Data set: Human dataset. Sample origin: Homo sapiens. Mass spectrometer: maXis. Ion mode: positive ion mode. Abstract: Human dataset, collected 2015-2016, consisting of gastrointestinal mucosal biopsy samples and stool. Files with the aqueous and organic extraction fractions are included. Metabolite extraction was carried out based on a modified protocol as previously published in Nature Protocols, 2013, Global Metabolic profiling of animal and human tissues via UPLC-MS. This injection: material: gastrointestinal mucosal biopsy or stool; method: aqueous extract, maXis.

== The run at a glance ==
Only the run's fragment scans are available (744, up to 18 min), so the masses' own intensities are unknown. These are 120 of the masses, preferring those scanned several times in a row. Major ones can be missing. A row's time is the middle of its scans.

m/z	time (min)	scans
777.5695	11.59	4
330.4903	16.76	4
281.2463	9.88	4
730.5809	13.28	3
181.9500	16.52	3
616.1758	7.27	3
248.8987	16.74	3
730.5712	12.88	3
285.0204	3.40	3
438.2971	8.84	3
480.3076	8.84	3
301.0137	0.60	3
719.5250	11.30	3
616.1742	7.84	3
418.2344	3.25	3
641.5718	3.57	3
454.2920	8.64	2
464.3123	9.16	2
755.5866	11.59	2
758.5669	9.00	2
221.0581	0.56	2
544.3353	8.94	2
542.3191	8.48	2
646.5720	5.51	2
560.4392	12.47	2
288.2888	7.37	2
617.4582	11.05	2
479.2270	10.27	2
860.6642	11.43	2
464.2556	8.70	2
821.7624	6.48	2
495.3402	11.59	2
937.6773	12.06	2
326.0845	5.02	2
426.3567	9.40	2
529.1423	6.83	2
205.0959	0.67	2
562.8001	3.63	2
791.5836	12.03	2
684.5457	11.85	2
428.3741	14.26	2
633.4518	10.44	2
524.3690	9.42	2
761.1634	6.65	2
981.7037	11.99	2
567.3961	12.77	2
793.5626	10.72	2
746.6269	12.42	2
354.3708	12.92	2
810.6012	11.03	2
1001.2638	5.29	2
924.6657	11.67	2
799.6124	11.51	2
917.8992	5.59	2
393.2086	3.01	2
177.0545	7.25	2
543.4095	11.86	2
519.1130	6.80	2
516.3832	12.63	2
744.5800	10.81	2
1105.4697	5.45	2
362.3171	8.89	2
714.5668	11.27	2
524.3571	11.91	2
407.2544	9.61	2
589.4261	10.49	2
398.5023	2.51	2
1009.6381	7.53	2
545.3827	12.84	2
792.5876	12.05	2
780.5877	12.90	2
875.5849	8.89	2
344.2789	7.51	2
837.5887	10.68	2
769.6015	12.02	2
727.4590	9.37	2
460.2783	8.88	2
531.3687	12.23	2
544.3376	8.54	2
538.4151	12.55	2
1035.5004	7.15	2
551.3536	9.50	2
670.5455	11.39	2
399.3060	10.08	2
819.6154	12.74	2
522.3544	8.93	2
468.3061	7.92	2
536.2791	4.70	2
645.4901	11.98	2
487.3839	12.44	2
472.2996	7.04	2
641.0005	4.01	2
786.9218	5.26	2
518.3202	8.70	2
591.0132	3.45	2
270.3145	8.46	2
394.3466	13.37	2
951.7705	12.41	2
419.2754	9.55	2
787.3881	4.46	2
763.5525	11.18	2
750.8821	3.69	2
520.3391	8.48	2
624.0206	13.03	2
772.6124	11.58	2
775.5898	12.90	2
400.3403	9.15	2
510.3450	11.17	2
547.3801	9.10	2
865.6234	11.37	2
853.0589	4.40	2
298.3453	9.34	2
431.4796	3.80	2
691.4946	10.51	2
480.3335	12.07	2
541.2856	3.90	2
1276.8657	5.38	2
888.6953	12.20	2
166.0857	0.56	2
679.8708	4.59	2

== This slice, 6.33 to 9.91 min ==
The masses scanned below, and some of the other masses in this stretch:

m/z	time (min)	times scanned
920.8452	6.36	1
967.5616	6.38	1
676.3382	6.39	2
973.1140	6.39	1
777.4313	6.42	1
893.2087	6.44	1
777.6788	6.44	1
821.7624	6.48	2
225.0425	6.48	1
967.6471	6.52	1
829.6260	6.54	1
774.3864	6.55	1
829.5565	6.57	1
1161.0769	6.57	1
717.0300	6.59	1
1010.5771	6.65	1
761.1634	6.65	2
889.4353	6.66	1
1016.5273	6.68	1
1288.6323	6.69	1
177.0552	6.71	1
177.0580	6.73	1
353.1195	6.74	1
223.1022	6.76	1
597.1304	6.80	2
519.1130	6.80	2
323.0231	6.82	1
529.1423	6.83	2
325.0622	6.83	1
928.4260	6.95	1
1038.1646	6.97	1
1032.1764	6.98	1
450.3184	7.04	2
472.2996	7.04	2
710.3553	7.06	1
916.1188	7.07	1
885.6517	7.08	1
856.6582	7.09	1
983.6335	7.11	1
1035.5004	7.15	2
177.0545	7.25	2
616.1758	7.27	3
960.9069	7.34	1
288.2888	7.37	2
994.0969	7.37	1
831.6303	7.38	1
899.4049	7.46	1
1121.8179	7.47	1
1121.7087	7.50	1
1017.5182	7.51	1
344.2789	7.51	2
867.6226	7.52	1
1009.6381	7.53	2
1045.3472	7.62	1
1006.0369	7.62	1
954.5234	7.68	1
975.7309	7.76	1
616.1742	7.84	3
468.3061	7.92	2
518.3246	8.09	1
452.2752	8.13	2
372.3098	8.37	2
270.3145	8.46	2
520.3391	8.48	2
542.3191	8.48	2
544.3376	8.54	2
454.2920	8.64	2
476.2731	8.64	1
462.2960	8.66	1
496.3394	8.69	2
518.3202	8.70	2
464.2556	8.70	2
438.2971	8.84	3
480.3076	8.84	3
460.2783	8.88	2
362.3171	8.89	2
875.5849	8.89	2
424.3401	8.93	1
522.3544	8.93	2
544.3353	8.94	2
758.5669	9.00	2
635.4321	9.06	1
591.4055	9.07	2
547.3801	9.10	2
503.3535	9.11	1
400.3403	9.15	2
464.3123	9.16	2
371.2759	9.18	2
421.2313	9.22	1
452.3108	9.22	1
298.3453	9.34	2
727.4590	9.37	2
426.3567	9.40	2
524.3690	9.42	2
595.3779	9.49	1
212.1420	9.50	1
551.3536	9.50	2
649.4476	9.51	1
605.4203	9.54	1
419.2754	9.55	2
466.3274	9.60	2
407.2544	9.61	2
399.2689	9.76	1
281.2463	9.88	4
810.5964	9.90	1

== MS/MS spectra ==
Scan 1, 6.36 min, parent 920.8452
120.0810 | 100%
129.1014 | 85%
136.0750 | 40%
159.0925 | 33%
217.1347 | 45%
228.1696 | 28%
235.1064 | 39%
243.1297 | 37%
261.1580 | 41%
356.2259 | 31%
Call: Fragments with one fitting formula: 120.0810 C8H10N+. Possible markers: 120.0810 (phenylalanine immonium).

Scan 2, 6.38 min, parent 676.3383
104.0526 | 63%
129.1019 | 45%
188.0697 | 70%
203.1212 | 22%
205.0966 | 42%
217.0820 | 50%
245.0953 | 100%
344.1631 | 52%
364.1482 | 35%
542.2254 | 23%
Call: Not annotated.

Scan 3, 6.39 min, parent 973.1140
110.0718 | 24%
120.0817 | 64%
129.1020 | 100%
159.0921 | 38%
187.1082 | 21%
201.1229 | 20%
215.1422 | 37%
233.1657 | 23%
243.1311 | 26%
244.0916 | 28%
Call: Fragments with one fitting formula: 120.0817 C8H10N+. Possible markers: 120.0817 (phenylalanine immonium).

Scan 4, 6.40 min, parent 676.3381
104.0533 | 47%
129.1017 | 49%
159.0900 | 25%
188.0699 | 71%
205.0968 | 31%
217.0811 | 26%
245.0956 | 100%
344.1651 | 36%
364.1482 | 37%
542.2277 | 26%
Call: Unassigned.

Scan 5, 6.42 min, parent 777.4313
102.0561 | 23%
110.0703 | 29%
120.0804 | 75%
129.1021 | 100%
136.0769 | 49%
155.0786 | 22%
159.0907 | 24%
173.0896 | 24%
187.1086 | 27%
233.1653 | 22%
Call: Fragments with one fitting formula: 136.0769 C8H10NO+, 102.0561 C4H8NO2+. Possible markers: 136.0769 (tyrosine immonium).

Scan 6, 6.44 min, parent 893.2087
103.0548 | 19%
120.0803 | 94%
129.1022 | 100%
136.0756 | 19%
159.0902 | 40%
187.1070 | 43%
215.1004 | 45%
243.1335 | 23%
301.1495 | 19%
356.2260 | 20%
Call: Fragments with one fitting formula: 103.0548 C8H7+.

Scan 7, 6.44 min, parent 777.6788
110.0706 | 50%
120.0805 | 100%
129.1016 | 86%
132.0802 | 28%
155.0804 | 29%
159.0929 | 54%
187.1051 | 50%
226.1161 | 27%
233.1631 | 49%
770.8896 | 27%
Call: Fragments with one fitting formula: 120.0805 C8H10N+. Possible markers: 120.0805 (phenylalanine immonium).

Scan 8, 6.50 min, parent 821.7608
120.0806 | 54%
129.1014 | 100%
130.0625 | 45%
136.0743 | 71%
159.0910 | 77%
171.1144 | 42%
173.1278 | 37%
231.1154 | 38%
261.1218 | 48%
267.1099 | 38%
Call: Fragments with one fitting formula: 120.0806 C8H10N+. Possible markers: 120.0806 (phenylalanine immonium).

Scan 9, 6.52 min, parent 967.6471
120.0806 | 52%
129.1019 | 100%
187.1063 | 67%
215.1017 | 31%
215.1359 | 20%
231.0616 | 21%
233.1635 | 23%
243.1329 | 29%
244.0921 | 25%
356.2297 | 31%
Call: Fragments with one fitting formula: 120.0806 C8H10N+. Possible markers: 120.0806 (phenylalanine immonium).

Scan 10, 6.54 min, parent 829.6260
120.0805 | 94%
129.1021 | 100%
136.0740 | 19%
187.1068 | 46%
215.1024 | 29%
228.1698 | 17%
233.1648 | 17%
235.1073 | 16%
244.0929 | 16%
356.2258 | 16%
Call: Fragments with one fitting formula: 120.0805 C8H10N+. Possible markers: 120.0805 (phenylalanine immonium).

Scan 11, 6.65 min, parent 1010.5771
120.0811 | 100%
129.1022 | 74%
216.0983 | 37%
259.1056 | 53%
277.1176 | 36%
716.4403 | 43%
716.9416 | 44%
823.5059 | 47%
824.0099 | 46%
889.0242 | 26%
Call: Fragments with one fitting formula: 120.0811 C8H10N+. Possible markers: 120.0811 (phenylalanine immonium).

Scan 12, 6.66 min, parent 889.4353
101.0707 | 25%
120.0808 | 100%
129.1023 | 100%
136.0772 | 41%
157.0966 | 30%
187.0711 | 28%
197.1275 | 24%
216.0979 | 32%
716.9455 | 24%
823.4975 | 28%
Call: Fragments with one fitting formula: 120.0808 C8H10N+, 101.0707 C4H9N2O+. Possible markers: 120.0808 (phenylalanine immonium).

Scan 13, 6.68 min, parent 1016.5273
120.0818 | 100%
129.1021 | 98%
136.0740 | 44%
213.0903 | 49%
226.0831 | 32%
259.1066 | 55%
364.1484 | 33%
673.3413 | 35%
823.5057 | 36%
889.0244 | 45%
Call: Fragments with one fitting formula: 120.0818 C8H10N+. Possible markers: 120.0818 (phenylalanine immonium).

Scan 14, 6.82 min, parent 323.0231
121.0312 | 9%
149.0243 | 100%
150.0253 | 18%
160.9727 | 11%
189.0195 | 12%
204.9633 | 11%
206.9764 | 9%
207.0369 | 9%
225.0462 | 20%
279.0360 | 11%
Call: Mass differences fit CO2 to 279.0360, H3PO4 to 225.0462, C6H10O5 to 160.9727.

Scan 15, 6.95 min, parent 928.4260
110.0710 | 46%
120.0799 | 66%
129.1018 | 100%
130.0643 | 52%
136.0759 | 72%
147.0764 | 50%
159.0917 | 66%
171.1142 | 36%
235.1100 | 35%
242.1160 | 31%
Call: No annotation.

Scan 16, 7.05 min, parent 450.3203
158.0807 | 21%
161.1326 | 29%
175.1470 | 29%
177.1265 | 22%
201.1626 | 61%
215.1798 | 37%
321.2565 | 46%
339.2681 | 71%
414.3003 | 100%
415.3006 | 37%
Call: Peaks explained: 414.3003 C26H40NO3+, 339.2681 C24H35O+. [M+H]+ of C26H43NO5; best candidate, uncertain: Glycoursodeoxycholic acid, CC(CCC(=O)NCC(=O)O)C1CCC2C3C(O)CC4CC(O)CCC4(C)C3CCC12C. Class: Steroids and steroid derivatives.
Structure candidates for C26H43NO5 [M+H]+, most likely first: Glycoursodeoxycholic acid, CC(CCC(=O)NCC(=O)O)C1CCC2C3C(O)CC4CC(O)CCC4(C)C3CCC12C (67%); glycodeoxycholic acid, CC(CCC(=O)NCC(=O)O)C1CCC2C3CCC4CC(O)CCC4(C)C3CC(O)C12C (3%); not listed (30%)

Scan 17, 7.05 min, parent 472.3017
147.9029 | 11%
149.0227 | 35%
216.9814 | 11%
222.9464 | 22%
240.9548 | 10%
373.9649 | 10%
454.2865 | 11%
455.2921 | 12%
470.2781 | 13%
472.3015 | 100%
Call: Appears at about the same time as scan 16, and the two masses fit one molecule, C26H43NO5, as [M+H]+ there and [M+Na]+ here. So this ion is probably C26H43NNaO5+.

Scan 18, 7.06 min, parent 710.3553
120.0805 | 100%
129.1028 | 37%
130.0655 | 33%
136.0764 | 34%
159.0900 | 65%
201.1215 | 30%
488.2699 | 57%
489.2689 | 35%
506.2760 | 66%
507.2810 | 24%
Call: Fragments with one fitting formula: 130.0655 C9H8N+, 120.0805 C8H10N+. Possible markers: 130.0655 (indole methylene), 120.0805 (phenylalanine immonium).

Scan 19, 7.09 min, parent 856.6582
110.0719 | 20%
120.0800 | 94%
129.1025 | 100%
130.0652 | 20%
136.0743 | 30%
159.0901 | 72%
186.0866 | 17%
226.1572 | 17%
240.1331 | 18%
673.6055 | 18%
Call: Fragments with one fitting formula: 130.0652 C9H8N+. Possible markers: 130.0652 (indole methylene).

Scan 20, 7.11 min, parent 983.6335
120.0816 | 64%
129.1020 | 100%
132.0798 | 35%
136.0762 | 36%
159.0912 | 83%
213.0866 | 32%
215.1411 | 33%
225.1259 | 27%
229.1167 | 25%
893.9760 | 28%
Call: Fragments with one fitting formula: 120.0816 C8H10N+. Possible markers: 120.0816 (phenylalanine immonium).

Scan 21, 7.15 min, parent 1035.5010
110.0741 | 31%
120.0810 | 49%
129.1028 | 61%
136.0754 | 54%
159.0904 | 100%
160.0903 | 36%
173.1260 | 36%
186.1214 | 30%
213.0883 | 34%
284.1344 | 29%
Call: Fragments with one fitting formula: 120.0810 C8H10N+. Possible markers: 120.0810 (phenylalanine immonium).

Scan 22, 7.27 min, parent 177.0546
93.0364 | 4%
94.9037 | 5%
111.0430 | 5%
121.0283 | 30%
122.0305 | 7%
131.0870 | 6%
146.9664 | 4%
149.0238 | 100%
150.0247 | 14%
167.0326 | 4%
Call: Ion formula C10H9O3+; adduct and structure open. This scan alone may not settle the call.
Structure candidates for C10H10O4 [M+H-H2O]+, most likely first: Monoethyl phthalate, CCOC(=O)c1ccccc1C(=O)O (32%); not listed (68%)

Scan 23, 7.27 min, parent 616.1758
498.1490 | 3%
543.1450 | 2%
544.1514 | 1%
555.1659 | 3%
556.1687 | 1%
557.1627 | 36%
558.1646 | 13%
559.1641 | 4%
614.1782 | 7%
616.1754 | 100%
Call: Tentative formulas, best first: C28H30N3O13+ 0.27.

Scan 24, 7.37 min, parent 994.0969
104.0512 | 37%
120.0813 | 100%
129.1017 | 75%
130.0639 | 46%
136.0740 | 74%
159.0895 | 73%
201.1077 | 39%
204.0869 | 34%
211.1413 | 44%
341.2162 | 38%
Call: Fragments with one fitting formula: 120.0813 C8H10N+. Possible markers: 120.0813 (phenylalanine immonium).

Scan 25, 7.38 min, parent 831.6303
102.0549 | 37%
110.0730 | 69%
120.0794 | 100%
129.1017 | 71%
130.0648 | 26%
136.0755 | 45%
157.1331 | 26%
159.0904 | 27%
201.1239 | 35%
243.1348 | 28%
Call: Fragments with one fitting formula: 102.0549 C4H8NO2+.

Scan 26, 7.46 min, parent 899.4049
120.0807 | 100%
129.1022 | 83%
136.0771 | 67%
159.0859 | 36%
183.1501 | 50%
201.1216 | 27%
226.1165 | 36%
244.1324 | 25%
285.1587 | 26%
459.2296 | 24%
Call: Fragments with one fitting formula: 120.0807 C8H10N+. Possible markers: 120.0807 (phenylalanine immonium).

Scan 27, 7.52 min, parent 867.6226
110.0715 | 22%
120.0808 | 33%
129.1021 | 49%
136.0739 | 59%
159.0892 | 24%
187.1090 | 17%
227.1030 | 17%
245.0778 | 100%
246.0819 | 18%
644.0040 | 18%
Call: Fragments with one fitting formula: 120.0808 C8H10N+. Possible markers: 120.0808 (phenylalanine immonium).

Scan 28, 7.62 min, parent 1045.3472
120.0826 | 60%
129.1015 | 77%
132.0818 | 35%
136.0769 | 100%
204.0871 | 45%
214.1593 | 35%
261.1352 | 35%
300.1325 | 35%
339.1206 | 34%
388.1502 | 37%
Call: Fragments with one fitting formula: 136.0769 C8H10NO+, 132.0818 C9H10N+. Possible markers: 136.0769 (tyrosine immonium).

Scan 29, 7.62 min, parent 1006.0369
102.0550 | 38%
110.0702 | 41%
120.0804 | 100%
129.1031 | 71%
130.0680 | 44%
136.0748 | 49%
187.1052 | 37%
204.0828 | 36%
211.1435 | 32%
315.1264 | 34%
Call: Fragments with one fitting formula: 129.1031 C6H13N2O+, 102.0550 C4H8NO2+.

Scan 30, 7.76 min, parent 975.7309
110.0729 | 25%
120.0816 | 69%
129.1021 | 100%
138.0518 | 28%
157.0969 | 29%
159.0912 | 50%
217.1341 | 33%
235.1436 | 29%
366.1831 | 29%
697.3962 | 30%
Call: Fragments with one fitting formula: 120.0816 C8H10N+. Possible markers: 120.0816 (phenylalanine immonium).

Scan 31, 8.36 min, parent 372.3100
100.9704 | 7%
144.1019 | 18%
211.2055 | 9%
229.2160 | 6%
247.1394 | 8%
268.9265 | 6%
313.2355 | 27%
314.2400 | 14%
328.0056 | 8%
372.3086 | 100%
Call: Assigned product ions: 313.2355 C18H33O4+, 144.1019 C7H14NO2+. Ion formula C21H42NO4+; adduct and structure open.

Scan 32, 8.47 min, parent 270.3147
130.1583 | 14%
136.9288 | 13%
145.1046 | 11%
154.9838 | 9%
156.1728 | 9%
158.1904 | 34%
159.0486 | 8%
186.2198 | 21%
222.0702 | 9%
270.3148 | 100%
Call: Assigned product ions: 158.1904 C10H24N+, 130.1583 C8H20N+. Ion formula probably C18H40N+. Possibly formed in the source.

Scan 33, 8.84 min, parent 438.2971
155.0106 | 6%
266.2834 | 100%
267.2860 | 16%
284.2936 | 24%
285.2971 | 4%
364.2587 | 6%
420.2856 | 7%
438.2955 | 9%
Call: Assigned ions: 420.2856 C21H43NO5P+, 284.2936 C18H38NO+, 266.2834 C18H36N+. [M+H]+ of LPE O-16:1, C21H44NO6P; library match, given at the level the spectrum supports. (ether lysophosphatidylethanolamine)

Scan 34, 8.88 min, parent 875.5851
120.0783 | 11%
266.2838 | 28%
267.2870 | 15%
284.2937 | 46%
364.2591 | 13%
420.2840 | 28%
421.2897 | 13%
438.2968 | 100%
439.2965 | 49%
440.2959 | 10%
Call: Elutes with scan 33, and the two masses fit one molecule, C21H44NO6P, as [M+H]+ there and [2M+H]+ here. That would make the ion C42H89N2O12P2+.

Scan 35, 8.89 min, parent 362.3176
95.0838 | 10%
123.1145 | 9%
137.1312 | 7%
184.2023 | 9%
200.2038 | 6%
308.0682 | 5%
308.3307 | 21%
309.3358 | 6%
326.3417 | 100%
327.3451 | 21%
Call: Fragments: 326.3417 C21H44NO+, 308.3307 C21H42N+, 137.1312 C10H17+. Ion formula probably C21H45ClNO+.
Structure candidates for C21H44ClNO [M+H]+, most likely first: 18-(chloroamino)-4,6,9-trimethyloctadecan-1-ol, CC(CCCCCCCCCNCl)CCC(C)CC(C)CCCO (15%); 6-chloro-4-(dimethylamino)nonadecan-2-ol, CCCCCCCCCCCCCC(Cl)CC(CC(C)O)N(C)C (6%); 6-chloro-4-(diethylamino)heptadecan-2-ol, CCCCCCCCCCCC(Cl)CC(CC(C)O)N(CC)CC (4%); not listed (75%)

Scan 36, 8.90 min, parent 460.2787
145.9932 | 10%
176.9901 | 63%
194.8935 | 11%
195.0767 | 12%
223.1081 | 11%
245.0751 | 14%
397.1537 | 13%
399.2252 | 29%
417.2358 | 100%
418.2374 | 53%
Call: Comes out with scan 33, and the two masses fit one molecule, C21H44NO6P, as [M+H]+ there and [M+Na]+ here. The ion is then C21H44NNaO6P+.

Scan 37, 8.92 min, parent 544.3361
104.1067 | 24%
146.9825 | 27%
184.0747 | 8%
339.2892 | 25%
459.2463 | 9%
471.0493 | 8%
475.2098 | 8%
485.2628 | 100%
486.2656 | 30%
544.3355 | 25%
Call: Assigned ions: 485.2628 C23H43NaO7P+, 146.9825 C2H5NaO4P+, 104.1067 C5H14NO+. Ion formula probably C26H52NNaO7P+. Class: Glycerophospholipids.

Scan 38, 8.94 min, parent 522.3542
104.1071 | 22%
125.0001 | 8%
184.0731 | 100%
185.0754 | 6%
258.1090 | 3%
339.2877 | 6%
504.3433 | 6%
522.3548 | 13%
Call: Assigned product ions: 184.0731 C5H15NO4P+, 104.1071 C5H14NO+. Fragments are those of a lysophosphatidylcholine. Mass fits LPC 18:1, C26H52NO7P, as [M+H]+.

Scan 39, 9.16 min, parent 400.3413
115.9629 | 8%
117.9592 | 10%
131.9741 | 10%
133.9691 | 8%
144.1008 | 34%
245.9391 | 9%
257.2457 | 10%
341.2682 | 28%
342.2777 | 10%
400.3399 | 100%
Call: Fragments: 341.2682 C20H37O4+, 257.2457 C16H33O2+, 144.1008 C7H14NO2+. Ion formula C23H46NO4+; adduct and structure open.

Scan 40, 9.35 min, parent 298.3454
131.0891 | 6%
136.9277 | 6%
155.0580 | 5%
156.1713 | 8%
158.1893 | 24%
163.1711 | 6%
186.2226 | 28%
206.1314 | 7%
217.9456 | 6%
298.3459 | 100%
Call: Fragment formulas: 186.2226 C12H28N+, 158.1893 C10H24N+. Ion formula probably C20H44N+.

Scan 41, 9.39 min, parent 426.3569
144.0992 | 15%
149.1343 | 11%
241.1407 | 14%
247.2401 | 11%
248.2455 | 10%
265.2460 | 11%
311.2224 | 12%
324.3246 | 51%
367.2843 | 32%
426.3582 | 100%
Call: Fragments: 367.2843 C22H39O4+, 324.3246 C21H42NO+, 311.2224 C18H31O4+. Ion formula probably C25H48NO4+.

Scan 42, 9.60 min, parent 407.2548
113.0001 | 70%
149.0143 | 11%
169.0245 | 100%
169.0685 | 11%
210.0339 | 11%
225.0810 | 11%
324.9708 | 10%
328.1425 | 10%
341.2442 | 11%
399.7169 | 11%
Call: No confident match or formula.

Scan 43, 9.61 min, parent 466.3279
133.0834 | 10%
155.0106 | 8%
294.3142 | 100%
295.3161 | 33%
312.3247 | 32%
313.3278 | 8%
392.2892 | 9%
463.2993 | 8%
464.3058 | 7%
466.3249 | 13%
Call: Likely formula C23H48NO6P ([M+H]+, ion C23H49NO6P+). This scan alone may not settle the call.

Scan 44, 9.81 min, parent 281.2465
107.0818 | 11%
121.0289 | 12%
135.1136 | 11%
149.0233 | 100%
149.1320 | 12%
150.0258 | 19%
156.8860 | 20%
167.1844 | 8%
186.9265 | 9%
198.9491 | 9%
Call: Ion formula probably C18H33O2+. Much of the strong signal is not assigned to this ion.

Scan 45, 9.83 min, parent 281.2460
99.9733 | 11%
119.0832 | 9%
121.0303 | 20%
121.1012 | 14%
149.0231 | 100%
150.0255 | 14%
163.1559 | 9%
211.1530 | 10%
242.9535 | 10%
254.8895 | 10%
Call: Ion formula probably C18H33O2+. This scan alone may not settle the call. Much of the strong signal is not assigned to this ion.

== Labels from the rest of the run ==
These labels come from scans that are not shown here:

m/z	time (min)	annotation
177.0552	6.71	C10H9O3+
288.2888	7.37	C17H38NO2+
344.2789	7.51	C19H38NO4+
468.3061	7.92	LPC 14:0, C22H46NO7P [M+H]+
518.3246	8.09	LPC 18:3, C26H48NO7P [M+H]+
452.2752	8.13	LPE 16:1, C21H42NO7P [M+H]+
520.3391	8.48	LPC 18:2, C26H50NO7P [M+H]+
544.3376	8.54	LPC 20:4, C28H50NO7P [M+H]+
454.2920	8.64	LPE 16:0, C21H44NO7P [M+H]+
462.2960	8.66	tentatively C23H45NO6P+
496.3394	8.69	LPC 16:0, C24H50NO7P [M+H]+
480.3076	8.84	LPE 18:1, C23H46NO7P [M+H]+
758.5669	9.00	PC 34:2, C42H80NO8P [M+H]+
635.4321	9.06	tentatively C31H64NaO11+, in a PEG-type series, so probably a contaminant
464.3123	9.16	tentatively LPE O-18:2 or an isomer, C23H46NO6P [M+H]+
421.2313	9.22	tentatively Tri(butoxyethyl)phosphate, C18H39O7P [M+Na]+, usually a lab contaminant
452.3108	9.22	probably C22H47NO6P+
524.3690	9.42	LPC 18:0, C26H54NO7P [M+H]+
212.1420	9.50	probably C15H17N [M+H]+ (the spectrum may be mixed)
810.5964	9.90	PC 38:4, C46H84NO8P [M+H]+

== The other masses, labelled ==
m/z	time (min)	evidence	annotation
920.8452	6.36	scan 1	unlabelled
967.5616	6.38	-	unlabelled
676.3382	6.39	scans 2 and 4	unlabelled
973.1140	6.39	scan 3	unlabelled
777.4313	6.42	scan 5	unlabelled
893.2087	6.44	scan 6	unlabelled
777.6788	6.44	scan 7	unlabelled
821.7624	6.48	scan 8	unlabelled
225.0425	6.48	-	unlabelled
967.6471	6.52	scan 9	unlabelled
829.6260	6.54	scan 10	unlabelled
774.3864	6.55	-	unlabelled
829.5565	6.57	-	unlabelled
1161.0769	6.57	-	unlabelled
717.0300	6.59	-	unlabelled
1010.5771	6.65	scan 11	unlabelled
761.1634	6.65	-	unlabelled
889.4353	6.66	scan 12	unlabelled
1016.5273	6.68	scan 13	unlabelled
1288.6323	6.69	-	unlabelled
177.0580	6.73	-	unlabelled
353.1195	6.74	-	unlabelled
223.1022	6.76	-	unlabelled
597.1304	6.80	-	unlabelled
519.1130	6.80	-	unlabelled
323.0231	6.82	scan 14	unlabelled
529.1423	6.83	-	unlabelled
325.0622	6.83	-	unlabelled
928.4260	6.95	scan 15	unlabelled
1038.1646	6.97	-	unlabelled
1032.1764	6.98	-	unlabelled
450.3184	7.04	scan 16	tentatively Glycoursodeoxycholic acid, C26H43NO5 [M+H]+
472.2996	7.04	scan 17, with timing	probably [M+Na]+ of the molecule that gives 450.3184 (tentatively Glycoursodeoxycholic acid)
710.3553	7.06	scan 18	unlabelled
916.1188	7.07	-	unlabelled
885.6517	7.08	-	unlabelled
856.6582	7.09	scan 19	unlabelled
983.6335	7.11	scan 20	unlabelled
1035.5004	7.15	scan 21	unlabelled
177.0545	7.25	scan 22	probably C10H9O3+
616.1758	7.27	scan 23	unlabelled
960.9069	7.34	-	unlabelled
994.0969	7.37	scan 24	unlabelled
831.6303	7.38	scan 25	unlabelled
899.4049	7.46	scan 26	unlabelled
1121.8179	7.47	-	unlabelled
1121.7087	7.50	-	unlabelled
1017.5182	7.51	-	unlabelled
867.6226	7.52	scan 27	unlabelled
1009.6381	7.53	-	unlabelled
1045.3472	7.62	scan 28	unlabelled
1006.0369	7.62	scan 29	unlabelled
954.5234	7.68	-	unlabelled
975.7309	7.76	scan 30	unlabelled
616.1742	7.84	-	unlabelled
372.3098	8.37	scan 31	probably C21H42NO4+
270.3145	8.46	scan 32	tentatively C18H40N+
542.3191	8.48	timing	probably [M+Na]+ of the molecule that gives 520.3391 (LPC 18:2)
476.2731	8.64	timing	probably [M+Na]+ of the molecule that gives 454.2920 (LPE 16:0)
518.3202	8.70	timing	probably [M+Na]+ of the molecule that gives 496.3394 (LPC 16:0)
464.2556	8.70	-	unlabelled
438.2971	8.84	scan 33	putatively LPE O-16:1, C21H44NO6P [M+H]+
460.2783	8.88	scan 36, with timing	probably [M+Na]+ of the molecule that gives 438.2971 (putatively LPE O-16:1)
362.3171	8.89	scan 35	tentatively C21H45ClNO+
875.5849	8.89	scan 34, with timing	probably [2M+H]+ of the molecule that gives 438.2971 (putatively LPE O-16:1)
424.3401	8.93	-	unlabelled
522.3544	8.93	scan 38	LPC 18:1, C26H52NO7P [M+H]+
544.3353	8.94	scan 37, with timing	probably [M+Na]+ of the molecule that gives 522.3544 (LPC 18:1)
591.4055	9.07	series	probably an ethoxylated polymer, in a series with steps of C2H4O
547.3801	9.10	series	probably an ethoxylated polymer, in a series with steps of C2H4O
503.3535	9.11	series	probably an ethoxylated polymer, in a series with steps of C2H4O
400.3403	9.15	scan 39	probably C23H46NO4+
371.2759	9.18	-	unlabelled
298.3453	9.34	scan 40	tentatively C20H44N+
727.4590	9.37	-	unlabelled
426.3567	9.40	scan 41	tentatively C25H48NO4+
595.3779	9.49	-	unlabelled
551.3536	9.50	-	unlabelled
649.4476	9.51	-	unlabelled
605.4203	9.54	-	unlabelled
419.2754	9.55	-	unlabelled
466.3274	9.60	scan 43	probably C23H48NO6P [M+H]+
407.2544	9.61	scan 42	unlabelled
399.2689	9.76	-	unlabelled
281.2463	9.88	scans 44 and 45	tentatively C18H33O2+ (the spectrum may be mixed)

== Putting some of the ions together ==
- At 7.04 min, 2 masses probably come from one molecule, tentatively Glycoursodeoxycholic acid (C26H43NO5): 450.3184 [M+H]+ and 472.2996 [M+Na]+.
- At 8.48 min, 2 masses probably come from one molecule, LPC 18:2 (C26H50NO7P): 520.3391 [M+H]+ and 542.3191 [M+Na]+.
- At 8.64 min, 2 masses probably come from one molecule, LPE 16:0 (C21H44NO7P): 454.2920 [M+H]+ and 476.2731 [M+Na]+.
- At 8.69 min, 2 masses probably come from one molecule, LPC 16:0 (C24H50NO7P): 496.3394 [M+H]+ and 518.3202 [M+Na]+.
- At 8.84 min, 3 masses probably come from one molecule, putatively LPE O-16:1 (C21H44NO6P): 438.2971 [M+H]+, 460.2783 [M+Na]+ and 875.5849 [2M+H]+.
- At 8.93 min, 2 masses probably come from one molecule, LPC 18:1 (C26H52NO7P): 522.3544 [M+H]+ and 544.3353 [M+Na]+.